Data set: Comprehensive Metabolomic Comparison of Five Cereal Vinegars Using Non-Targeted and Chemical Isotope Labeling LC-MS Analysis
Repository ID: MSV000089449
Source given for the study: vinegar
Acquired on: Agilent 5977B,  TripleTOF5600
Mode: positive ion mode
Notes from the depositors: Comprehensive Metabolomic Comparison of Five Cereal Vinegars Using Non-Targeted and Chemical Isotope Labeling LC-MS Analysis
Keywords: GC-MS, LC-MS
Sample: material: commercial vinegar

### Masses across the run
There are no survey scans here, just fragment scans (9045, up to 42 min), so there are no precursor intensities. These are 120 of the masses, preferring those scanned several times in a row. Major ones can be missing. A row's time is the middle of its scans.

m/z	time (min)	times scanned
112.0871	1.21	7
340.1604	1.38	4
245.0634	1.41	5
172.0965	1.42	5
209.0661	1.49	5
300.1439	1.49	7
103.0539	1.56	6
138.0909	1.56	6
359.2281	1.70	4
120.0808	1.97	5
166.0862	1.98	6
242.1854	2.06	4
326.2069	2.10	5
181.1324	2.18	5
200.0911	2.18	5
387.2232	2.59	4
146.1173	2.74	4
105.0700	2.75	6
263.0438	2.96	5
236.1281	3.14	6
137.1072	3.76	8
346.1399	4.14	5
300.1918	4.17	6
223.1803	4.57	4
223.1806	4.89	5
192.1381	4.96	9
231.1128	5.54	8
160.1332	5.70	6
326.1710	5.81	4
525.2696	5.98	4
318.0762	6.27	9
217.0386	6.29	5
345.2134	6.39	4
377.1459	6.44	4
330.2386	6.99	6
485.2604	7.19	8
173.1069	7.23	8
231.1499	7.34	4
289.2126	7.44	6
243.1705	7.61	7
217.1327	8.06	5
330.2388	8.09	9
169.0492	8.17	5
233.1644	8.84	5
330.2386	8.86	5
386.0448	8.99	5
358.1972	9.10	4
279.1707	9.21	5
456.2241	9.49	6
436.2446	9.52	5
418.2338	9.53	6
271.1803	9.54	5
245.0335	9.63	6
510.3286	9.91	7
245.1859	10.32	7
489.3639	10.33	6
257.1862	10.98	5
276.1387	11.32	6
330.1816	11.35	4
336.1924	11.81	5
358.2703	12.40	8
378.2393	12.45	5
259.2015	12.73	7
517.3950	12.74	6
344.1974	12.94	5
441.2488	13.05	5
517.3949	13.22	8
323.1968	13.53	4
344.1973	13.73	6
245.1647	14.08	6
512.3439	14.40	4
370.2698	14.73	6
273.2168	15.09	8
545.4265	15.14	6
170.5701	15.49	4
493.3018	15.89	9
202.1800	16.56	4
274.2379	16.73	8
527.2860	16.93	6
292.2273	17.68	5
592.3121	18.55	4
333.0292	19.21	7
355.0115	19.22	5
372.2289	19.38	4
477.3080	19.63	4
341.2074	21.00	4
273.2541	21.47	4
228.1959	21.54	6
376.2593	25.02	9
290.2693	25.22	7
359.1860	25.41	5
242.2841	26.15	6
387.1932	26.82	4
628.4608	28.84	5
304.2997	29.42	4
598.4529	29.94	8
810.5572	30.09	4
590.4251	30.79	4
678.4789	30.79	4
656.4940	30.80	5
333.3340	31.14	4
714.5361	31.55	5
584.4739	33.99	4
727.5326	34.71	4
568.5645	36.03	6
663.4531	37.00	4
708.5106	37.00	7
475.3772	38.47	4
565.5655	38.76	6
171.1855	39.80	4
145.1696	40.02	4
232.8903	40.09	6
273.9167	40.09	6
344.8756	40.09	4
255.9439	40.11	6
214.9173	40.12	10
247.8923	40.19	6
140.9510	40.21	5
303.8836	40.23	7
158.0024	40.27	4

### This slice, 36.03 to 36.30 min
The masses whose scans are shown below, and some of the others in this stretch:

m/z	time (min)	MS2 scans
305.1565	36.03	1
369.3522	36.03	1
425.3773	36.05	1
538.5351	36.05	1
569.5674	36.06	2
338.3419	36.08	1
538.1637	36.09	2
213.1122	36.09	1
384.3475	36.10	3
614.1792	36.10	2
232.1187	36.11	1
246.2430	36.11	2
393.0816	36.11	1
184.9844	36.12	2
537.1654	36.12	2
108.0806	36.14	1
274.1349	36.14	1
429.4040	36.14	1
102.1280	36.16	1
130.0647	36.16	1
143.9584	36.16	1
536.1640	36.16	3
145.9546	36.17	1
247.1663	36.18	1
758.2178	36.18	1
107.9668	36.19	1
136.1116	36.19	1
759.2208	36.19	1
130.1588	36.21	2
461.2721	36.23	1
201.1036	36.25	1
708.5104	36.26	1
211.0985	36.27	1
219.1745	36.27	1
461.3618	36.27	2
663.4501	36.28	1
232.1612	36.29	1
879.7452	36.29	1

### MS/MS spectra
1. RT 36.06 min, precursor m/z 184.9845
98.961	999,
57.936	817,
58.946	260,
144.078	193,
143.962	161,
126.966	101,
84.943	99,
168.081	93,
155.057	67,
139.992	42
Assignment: Likely inorganic or metal-containing ion.

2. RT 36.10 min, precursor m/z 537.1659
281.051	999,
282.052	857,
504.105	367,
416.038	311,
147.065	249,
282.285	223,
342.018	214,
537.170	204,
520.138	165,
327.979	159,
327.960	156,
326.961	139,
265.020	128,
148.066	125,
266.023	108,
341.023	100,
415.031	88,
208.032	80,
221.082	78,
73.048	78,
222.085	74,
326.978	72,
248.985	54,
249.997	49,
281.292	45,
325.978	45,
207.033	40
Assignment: Likely siloxane background ion.

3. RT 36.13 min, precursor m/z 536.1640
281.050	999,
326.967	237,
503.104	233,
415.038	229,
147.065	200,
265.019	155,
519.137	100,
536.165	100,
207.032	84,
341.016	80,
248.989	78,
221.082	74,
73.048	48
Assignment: Likely siloxane background ion.

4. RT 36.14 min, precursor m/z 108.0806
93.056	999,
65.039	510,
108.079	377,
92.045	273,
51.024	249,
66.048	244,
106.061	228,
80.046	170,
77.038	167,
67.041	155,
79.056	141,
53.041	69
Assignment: C7H10N+; most likely C7H9N as [M+H]+. No structure assigned. Class: Pyridines and derivatives.
Assigned peaks: m/z 93.056 C6H7N+• | m/z 77.038 C6H5+ | m/z 65.039 C5H5+

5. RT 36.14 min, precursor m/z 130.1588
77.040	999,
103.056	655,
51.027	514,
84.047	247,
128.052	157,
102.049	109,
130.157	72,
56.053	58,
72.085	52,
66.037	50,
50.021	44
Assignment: Composition C8H20N+; not identified further. Much of the strong signal is not assigned to this ion.

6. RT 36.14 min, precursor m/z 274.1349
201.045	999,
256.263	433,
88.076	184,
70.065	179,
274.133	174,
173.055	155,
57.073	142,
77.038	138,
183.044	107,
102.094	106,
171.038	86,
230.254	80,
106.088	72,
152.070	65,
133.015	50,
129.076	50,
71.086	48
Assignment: Fragments with one fitting formula: 77.038 C6H5+, 70.065 C4H8N+. Often a marker: 70.065 (proline immonium); isomers are possible.

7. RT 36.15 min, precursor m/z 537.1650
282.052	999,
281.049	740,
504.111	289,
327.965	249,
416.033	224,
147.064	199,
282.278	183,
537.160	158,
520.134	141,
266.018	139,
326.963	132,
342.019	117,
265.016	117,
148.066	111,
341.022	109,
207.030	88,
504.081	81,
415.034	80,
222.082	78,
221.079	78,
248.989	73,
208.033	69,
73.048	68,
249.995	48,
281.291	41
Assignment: Likely siloxane background ion. A better scan would help confirm this.

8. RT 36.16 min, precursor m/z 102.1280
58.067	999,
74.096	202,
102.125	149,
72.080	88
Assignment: Ion formula probably C6H16N+. The call may need more than this one scan. Much of the strong signal is not assigned to this ion.

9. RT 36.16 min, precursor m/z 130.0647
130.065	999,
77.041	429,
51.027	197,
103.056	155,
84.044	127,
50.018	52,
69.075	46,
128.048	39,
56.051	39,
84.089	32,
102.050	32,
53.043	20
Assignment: Ion formula probably C9H8N+. The call may need more than this one scan.

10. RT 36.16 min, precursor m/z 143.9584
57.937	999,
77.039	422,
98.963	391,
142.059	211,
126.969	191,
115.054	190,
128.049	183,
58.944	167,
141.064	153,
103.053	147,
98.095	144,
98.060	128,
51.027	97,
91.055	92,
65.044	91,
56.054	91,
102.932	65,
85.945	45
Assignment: Unknown.

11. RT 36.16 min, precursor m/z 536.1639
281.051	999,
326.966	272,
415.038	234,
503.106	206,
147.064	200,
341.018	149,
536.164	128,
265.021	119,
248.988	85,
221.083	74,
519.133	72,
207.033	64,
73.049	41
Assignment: Likely siloxane background ion.

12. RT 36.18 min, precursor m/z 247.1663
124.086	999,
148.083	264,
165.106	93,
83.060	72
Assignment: Ion formula probably C12H19N6+. The call may need more than this one scan.

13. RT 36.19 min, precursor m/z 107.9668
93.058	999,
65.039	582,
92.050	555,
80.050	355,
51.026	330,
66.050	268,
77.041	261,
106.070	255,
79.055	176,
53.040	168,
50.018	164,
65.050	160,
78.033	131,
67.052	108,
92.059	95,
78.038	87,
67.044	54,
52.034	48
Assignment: Unknown.

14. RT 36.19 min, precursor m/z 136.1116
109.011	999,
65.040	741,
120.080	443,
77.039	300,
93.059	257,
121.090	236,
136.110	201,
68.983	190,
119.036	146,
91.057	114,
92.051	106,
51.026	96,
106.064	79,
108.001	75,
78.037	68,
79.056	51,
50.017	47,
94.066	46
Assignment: Composition C9H14N+; not identified further.

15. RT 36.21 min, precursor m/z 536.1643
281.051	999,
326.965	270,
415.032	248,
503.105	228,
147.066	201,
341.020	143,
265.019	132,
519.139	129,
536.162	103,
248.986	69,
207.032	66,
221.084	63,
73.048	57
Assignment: Likely siloxane background ion.

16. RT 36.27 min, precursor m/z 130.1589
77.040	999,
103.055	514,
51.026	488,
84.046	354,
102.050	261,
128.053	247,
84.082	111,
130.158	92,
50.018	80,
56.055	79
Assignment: Composition C8H20N+; not identified further. Much of the strong signal is not assigned to this ion.

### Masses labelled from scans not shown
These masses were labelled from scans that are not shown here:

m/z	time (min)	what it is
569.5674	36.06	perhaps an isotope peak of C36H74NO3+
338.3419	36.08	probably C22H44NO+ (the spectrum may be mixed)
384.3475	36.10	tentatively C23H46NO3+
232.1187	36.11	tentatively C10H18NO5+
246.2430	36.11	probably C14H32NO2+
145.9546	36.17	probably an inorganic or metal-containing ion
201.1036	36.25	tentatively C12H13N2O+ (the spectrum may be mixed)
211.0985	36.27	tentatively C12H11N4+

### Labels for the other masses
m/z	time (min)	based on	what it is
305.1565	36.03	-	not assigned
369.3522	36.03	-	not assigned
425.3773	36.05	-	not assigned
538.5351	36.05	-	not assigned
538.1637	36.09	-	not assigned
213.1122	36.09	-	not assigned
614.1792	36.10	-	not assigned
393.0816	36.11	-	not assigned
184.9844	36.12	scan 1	probably an inorganic or metal-containing ion
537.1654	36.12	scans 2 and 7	probably a siloxane background ion
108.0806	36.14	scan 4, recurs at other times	probably C7H9N [M+H]+ (perhaps background, or a peak's tail)
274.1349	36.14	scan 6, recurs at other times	not assigned (perhaps background, or a peak's tail)
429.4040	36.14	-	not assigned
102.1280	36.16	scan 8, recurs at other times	tentatively C6H16N+ (the spectrum may be mixed) (perhaps background, or a peak's tail)
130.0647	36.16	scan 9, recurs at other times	tentatively C9H8N+ (perhaps background, or a peak's tail)
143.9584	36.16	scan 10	not assigned
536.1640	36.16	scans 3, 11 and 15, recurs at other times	probably a siloxane background ion (perhaps background, or a peak's tail)
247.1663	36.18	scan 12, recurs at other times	tentatively C12H19N6+ (perhaps background, or a peak's tail)
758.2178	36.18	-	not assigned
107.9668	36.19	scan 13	not assigned
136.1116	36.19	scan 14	probably C9H14N+
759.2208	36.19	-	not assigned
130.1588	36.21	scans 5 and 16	probably C8H20N+ (the spectrum may be mixed)
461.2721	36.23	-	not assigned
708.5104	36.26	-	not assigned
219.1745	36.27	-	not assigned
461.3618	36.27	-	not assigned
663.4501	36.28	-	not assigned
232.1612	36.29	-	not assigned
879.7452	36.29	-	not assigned